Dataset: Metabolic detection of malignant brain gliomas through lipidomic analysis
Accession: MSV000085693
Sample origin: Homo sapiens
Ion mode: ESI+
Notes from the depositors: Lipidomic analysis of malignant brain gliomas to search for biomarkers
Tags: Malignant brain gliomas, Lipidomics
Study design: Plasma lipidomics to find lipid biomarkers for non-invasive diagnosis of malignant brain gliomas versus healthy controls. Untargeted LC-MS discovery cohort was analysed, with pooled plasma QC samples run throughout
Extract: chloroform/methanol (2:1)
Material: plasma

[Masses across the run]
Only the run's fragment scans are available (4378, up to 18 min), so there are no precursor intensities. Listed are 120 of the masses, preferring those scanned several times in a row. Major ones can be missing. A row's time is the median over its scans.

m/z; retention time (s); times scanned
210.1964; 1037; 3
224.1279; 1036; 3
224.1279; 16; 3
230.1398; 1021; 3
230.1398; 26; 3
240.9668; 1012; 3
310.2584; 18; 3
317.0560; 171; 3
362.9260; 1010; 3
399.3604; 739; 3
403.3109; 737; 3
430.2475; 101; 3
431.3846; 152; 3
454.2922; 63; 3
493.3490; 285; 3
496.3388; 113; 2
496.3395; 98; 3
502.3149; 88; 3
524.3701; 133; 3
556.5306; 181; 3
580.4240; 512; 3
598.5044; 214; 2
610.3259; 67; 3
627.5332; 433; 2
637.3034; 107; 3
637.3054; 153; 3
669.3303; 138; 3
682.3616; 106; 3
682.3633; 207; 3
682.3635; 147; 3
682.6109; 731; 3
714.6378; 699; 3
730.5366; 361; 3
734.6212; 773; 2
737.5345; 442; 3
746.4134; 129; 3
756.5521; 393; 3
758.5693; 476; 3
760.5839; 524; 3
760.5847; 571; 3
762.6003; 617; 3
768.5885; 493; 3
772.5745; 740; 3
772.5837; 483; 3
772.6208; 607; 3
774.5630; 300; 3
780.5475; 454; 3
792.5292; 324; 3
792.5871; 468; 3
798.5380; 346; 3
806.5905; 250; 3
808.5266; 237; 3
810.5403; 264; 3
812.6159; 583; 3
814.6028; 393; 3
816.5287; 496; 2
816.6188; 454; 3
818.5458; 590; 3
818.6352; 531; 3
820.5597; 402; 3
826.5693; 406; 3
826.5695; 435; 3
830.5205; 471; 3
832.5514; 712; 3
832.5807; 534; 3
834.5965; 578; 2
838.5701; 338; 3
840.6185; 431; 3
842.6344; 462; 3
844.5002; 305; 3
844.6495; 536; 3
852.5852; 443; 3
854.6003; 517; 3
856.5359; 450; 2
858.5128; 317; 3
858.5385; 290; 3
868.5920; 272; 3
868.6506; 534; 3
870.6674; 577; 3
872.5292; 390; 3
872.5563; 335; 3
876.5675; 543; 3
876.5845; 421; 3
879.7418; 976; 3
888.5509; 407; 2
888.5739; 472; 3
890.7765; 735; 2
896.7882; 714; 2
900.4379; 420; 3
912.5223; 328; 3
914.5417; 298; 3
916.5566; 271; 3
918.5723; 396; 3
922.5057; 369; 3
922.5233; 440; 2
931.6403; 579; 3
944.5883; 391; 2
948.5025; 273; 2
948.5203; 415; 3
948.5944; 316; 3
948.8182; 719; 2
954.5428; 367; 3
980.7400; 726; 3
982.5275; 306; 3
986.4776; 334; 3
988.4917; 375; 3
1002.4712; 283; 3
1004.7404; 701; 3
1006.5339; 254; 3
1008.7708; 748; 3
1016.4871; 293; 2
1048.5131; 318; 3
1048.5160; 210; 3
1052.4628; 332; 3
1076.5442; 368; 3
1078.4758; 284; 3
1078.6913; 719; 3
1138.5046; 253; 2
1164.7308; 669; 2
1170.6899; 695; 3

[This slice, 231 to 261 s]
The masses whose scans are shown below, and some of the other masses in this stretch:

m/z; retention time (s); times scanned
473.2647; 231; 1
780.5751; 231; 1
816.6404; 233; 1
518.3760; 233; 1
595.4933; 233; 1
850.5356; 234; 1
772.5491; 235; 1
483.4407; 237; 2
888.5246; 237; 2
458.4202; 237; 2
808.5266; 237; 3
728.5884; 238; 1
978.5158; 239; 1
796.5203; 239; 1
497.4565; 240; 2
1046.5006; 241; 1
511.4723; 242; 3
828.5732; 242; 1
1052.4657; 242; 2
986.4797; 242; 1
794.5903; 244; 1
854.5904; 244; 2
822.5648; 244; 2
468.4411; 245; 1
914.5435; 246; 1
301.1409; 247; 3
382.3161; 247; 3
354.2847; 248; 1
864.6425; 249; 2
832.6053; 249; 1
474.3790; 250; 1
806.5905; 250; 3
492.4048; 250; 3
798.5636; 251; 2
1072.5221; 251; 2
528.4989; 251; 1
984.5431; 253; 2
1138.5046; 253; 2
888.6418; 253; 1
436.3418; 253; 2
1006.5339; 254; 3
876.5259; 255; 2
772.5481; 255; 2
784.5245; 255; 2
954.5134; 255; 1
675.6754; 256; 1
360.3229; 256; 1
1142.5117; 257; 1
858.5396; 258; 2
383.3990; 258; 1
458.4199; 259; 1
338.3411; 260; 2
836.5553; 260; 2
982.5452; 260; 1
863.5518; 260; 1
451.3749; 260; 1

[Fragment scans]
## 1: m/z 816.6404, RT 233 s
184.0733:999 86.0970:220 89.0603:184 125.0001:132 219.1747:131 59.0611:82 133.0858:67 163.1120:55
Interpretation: By mass alone: 89.0603 C4H9O2+, 86.0970 C5H12N+, 59.0611 C2H7N2+. Commonly read as 89.0603 (polyethylene glycol unit), though other structures fit.

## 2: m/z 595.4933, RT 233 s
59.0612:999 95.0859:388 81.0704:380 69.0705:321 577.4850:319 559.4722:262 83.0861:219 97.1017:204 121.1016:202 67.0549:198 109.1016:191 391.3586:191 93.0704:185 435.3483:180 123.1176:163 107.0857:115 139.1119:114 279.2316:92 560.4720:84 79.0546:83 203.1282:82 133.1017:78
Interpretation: Tentative composition C36H67O6+. Confidence 0.88.
Assigned peaks: 67.0549: C5H7+; 69.0705: C5H9+; 79.0546: C6H7+; 81.0704: C6H9+; 83.0861: C6H11+; 93.0704: C7H9+; 95.0859: C7H11+; 97.1017: C7H13+; 107.0857: C8H11+; 109.1016: C8H13+; 121.1016: C9H13+; 123.1176: C9H15+; 133.1017: C10H13+; 139.1119: C9H15O+; 203.1282: C10H19O4+; 279.2316: C18H31O2+; 391.3586: C26H47O2+; 435.3483: C27H47O4+ (loss of C9H20O2); 559.4722: C36H63O4+ (loss of 2 H2O); 577.4850: C36H65O5+ (loss of H2O)

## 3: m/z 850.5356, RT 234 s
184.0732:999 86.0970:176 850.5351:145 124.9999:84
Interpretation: [M+H]+ of PC 42:12, C50H76NO8P (rule-based lipid annotation). Sum composition; the individual chains are not resolved.
Assigned peaks: 86.0970: C5H12N+; 124.9999: C2H6O4P+; 850.5351: C50H77NO8P+ precursor

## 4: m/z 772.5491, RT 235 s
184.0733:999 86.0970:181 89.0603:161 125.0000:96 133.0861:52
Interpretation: Likely the lipid PC 34:3;O (C42H78NO9P, [M+H]+). Confidence 0.85.
Assigned peaks: 86.0970: C5H12N+; 125.0000: C2H6O4P+

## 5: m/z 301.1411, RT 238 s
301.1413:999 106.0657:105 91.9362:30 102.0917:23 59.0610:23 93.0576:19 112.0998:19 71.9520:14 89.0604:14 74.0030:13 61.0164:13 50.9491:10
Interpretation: By mass alone: 106.0657 C7H8N+, 89.0604 C4H9O2+, 59.0610 C2H7N2+.

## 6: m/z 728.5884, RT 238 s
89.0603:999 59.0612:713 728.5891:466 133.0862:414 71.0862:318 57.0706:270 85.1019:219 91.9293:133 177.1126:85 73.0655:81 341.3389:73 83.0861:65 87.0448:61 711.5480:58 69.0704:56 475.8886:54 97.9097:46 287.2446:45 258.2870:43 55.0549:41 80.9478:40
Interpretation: Tentatively CCCCCCCCCCCCCCCCCCOCCOCCOCCOCCOCCOCCOCCOCCOCCOCCO or a related isomer (C38H78O11, [M+NH4]+). Confidence 0.66. Likely class: Organooxygen compounds.
Assigned peaks: 55.0549: C4H7+; 57.0706: C4H9+; 69.0704: C5H9+; 71.0862: C5H11+; 73.0655: C4H9O+; 83.0861: C6H11+; 85.1019: C6H13+; 87.0448: C4H7O2+; 728.5891: C38H82NO11+ precursor

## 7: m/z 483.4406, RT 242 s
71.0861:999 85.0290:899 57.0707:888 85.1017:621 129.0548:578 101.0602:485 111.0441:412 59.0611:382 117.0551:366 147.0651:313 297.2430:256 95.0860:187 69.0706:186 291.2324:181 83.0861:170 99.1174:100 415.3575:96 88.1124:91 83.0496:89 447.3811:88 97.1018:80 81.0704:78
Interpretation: Tentative composition C30H59O4+. Confidence 0.59.
Assigned peaks: 57.0707: C4H9+; 69.0706: C5H9+; 71.0861: C5H11+; 81.0704: C6H9+; 83.0496: C5H7O+; 83.0861: C6H11+; 85.0290: C4H5O2+; 85.1017: C6H13+; 95.0860: C7H11+; 97.1018: C7H13+; 99.1174: C7H15+; 101.0602: C5H9O2+; 111.0441: C6H7O2+; 117.0551: C5H9O3+; 129.0548: C6H9O3+; 147.0651: C6H11O4+; 297.2430: C18H33O3+ (loss of C12H26O)
Structure candidates for C30H58O4 [M+H]+, most likely first: bis(10-methylundecyl) hexanedioate, CC(C)CCCCCCCCCOC(=O)CCCCC(=O)OCCCCCCCCCC(C)C (11%); didodecyl hexanedioate, CCCCCCCCCCCCOC(=O)CCCCC(=O)OCCCCCCCCCCCC (4%); something else (85%)

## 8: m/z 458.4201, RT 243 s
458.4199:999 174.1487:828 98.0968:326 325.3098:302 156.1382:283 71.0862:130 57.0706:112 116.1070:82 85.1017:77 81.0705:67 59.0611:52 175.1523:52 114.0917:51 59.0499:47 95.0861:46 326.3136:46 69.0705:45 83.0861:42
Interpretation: The ion is C27H56NO4+. Confidence 0.98. Likely class: Fatty Acyls.
Assigned peaks: 57.0706: C4H9+; 59.0499: C3H7O+; 69.0705: C5H9+; 71.0862: C5H11+; 81.0705: C6H9+; 83.0861: C6H11+; 85.1017: C6H13+; 95.0861: C7H11+; 98.0968: C6H12N+; 114.0917: C6H12NO+; 116.1070: C6H14NO+; 156.1382: C9H18NO+; 174.1487: C9H20NO2+; 325.3098: C21H41O2+ (loss of C6H15NO2); 458.4199: C27H56NO4+ precursor

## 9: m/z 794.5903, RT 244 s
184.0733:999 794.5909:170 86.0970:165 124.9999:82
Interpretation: A weak lead: PC O-34:1;O3, C42H84NO10P, [M+H]+. Confidence 0.67.
Assigned peaks: 86.0970: C5H12N+; 124.9999: C2H6O4P+; 794.5909: C42H85NO10P+ precursor

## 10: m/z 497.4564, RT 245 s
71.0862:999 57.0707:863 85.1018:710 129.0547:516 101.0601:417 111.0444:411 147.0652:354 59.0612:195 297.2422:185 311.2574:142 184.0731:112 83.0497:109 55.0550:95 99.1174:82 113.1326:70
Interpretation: The ion is C31H61O4+. Confidence 0.99. Likely class: Fatty Acyls.
Assigned peaks: 55.0550: C4H7+; 57.0707: C4H9+; 71.0862: C5H11+; 83.0497: C5H7O+; 85.1018: C6H13+; 99.1174: C7H15+; 101.0601: C5H9O2+; 111.0444: C6H7O2+; 113.1326: C8H17+; 129.0547: C6H9O3+; 147.0652: C6H11O4+; 297.2422: C18H33O3+; 311.2574: C19H35O3+ (loss of C12H26O)

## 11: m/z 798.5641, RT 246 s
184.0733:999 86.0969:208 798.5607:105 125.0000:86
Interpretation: Lipid PC 36:4;O (C44H80NO9P, [M+H]+); chains and positions are not fixed. Confidence 0.97.
Assigned peaks: 86.0969: C5H12N+; 125.0000: C2H6O4P+; 798.5607: C44H81NO9P+ precursor

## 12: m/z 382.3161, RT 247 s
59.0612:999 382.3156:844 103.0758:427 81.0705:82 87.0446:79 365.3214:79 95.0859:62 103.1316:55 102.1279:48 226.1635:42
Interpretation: By mass alone: 95.0859 C7H11+, 87.0446 C4H7O2+, 81.0705 C6H9+, 59.0612 C2H7N2+. Tentative formulas, best first: C20H40N5O2+ 0.24.

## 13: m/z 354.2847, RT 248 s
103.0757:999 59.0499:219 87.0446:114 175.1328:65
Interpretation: C17H40NO6+; most likely C17H36O6 as [M+NH4]+. No structure assigned. Confidence 0.95. Likely class: Organooxygen compounds.
Assigned peaks: 59.0499: C3H7O+; 87.0446: C4H7O2+; 103.0757: C5H11O2+; 175.1328: C9H19O3+
Structure candidates for C17H36O6 [M+NH4]+, most likely first: CCCCOCCOCCOCOCCOCCOCCCC (42%); something else (58%)

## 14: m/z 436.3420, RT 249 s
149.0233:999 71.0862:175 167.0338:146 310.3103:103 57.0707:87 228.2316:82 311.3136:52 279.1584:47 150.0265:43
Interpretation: C26H46NO4+; most likely C26H42O4 as [M+NH4]+. No structure assigned. Confidence 0.91. Likely class: Benzene and substituted derivatives.
Assigned peaks: 57.0707: C4H9+; 71.0862: C5H11+; 149.0233: C8H5O3+; 167.0338: C8H7O4+; 228.2316: C14H30NO+; 279.1584: C16H23O4+ (loss of C10H23N); 310.3103: C20H40NO+ (loss of C6H6O3)
Structure candidates for C26H42O4 [M+NH4]+, most likely first: Dinonyl phthalate, CCCCCCCCCOC(=O)c1ccccc1C(=O)OCCCCCCCCC (11%); Octyl decyl phthalate, CCCCCCCCCCOC(=O)c1ccccc1C(=O)OCCCCCCCC (5%); 1-O-heptyl 2-O-undecyl benzene-1,2-dicarboxylate, CCCCCCCCCCCOC(=O)c1ccccc1C(=O)OCCCCCCC (4%); bis(2-ethylheptyl) benzene-1,2-dicarboxylate, CCCCCC(CC)COC(=O)c1ccccc1C(=O)OCC(CC)CCCCC (3%); something else (77%)

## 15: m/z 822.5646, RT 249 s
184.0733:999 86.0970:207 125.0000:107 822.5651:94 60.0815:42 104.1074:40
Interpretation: C46H81NO9P+; most likely C46H80NO9P as [M+H]+. No structure assigned. Confidence 0.91. Likely class: Glycerophospholipids.
Assigned peaks: 60.0815: C3H10N+; 86.0970: C5H12N+; 104.1074: C5H14NO+; 125.0000: C2H6O4P+; 822.5651: C46H81NO9P+ precursor

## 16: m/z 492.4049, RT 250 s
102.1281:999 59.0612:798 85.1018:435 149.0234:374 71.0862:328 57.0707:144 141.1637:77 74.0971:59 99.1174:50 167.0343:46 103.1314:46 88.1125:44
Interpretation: The ion is C30H54NO4+. Confidence 0.97. Likely class: Benzene and substituted derivatives.
Assigned peaks: 57.0707: C4H9+; 71.0862: C5H11+; 85.1018: C6H13+; 99.1174: C7H15+; 141.1637: C10H21+; 149.0234: C8H5O3+; 167.0343: C8H7O4+

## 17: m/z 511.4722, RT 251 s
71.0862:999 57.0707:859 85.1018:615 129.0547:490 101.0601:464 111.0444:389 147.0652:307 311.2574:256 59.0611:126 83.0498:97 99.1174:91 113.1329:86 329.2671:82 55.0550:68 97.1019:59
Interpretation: The ion is C32H63O4+. Confidence 0.99. Likely class: Fatty Acyls.
Assigned peaks: 55.0550: C4H7+; 57.0707: C4H9+; 71.0862: C5H11+; 83.0498: C5H7O+; 85.1018: C6H13+; 97.1019: C7H13+; 99.1174: C7H15+; 101.0601: C5H9O2+; 111.0444: C6H7O2+; 113.1329: C8H17+; 129.0547: C6H9O3+; 147.0652: C6H11O4+; 311.2574: C19H35O3+

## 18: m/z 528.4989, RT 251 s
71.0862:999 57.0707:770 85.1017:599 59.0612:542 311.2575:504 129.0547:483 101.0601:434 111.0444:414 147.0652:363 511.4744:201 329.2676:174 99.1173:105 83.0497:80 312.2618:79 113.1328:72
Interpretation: C32H66NO4+; most likely C32H62O4 as [M+NH4]+. No structure assigned. Confidence 0.89. Likely class: Fatty Acyls.
Assigned peaks: 57.0707: C4H9+; 71.0862: C5H11+; 83.0497: C5H7O+; 85.1017: C6H13+; 99.1173: C7H15+; 101.0601: C5H9O2+; 111.0444: C6H7O2+; 113.1328: C8H17+; 129.0547: C6H9O3+; 147.0652: C6H11O4+; 329.2676: C19H37O4+ (loss of C13H29N); 511.4744: C32H63O4+ (loss of NH3)
Structure candidates for C32H62O4 [M+NH4]+, most likely first: bis(11-methyldodecyl) hexanedioate, CC(C)CCCCCCCCCCOC(=O)CCCCC(=O)OCCCCCCCCCCC(C)C (16%); ditridecyl hexanedioate, CCCCCCCCCCCCCOC(=O)CCCCC(=O)OCCCCCCCCCCCCC (12%); something else (72%)

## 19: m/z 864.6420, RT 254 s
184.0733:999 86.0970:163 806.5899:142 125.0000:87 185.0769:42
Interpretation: Lipid: PC 42:5 (C50H90NO8P, [M+H]+). Only the total of carbons and double bonds is known.
Assigned peaks: 86.0970: C5H12N+; 125.0000: C2H6O4P+

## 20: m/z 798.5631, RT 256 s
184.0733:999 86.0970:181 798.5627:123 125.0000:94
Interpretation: Lipid PC 36:4;O (C44H80NO9P, [M+H]+); chains and positions are not fixed. Confidence 0.97.
Assigned peaks: 86.0970: C5H12N+; 125.0000: C2H6O4P+; 798.5627: C44H81NO9P+ precursor

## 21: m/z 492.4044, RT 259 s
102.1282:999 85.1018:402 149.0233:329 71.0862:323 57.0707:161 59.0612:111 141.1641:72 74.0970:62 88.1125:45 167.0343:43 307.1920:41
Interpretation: The ion is C30H54NO4+. Confidence 0.97. Likely class: Benzene and substituted derivatives.
Assigned peaks: 57.0707: C4H9+; 71.0862: C5H11+; 85.1018: C6H13+; 141.1641: C10H21+; 149.0233: C8H5O3+; 167.0343: C8H7O4+; 307.1920: C18H27O4+ (loss of C12H27N)

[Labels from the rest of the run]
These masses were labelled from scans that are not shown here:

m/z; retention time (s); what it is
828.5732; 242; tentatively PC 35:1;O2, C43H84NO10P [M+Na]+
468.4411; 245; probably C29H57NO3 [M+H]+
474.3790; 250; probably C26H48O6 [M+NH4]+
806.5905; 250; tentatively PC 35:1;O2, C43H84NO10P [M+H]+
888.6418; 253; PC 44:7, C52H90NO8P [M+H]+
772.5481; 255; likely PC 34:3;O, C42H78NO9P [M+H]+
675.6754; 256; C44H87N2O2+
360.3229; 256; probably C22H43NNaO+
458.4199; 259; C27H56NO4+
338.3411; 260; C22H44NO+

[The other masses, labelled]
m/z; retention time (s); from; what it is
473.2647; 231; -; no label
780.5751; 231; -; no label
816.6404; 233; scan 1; no label
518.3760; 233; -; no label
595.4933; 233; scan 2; tentatively C36H67O6+
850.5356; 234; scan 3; PC 42:12, C50H76NO8P [M+H]+
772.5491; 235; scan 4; likely PC 34:3;O, C42H78NO9P [M+H]+
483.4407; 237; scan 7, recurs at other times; tentatively C30H59O4+ (perhaps background, or a peak's tail)
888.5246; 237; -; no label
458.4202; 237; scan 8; C27H56NO4+
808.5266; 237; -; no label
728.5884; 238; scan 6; tentatively CCCCCCCCCCCCCCCCCCOCCOCCOCCOCCOCCOCCOCCOCCOCCOCCO or an isomer, C38H78O11 [M+NH4]+, usually a lab contaminant
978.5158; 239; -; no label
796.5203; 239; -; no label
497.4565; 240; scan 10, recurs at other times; C31H61O4+ (perhaps background, or a peak's tail)
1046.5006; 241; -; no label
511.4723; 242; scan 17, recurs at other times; C32H63O4+ (perhaps background, or a peak's tail)
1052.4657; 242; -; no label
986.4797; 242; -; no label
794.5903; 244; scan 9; tentatively PC O-34:1;O3, C42H84NO10P [M+H]+
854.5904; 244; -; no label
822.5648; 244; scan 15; probably C46H80NO9P [M+H]+
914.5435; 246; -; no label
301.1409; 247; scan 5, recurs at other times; no label (perhaps background, or a peak's tail)
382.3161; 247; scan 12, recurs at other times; no label (perhaps background, or a peak's tail)
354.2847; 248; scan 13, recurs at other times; probably C17H36O6 [M+NH4]+ (perhaps background, or a peak's tail)
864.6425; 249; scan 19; PC 42:5, C50H90NO8P [M+H]+
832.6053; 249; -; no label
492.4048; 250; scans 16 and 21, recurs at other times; C30H54NO4+ (perhaps background, or a peak's tail)
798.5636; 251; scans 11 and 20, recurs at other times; PC 36:4;O, C44H80NO9P [M+H]+ (perhaps background, or a peak's tail)
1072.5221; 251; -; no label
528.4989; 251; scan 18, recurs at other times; probably C32H62O4 [M+NH4]+ (perhaps background, or a peak's tail)
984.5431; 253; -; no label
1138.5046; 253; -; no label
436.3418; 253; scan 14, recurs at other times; probably C26H42O4 [M+NH4]+ (perhaps background, or a peak's tail)
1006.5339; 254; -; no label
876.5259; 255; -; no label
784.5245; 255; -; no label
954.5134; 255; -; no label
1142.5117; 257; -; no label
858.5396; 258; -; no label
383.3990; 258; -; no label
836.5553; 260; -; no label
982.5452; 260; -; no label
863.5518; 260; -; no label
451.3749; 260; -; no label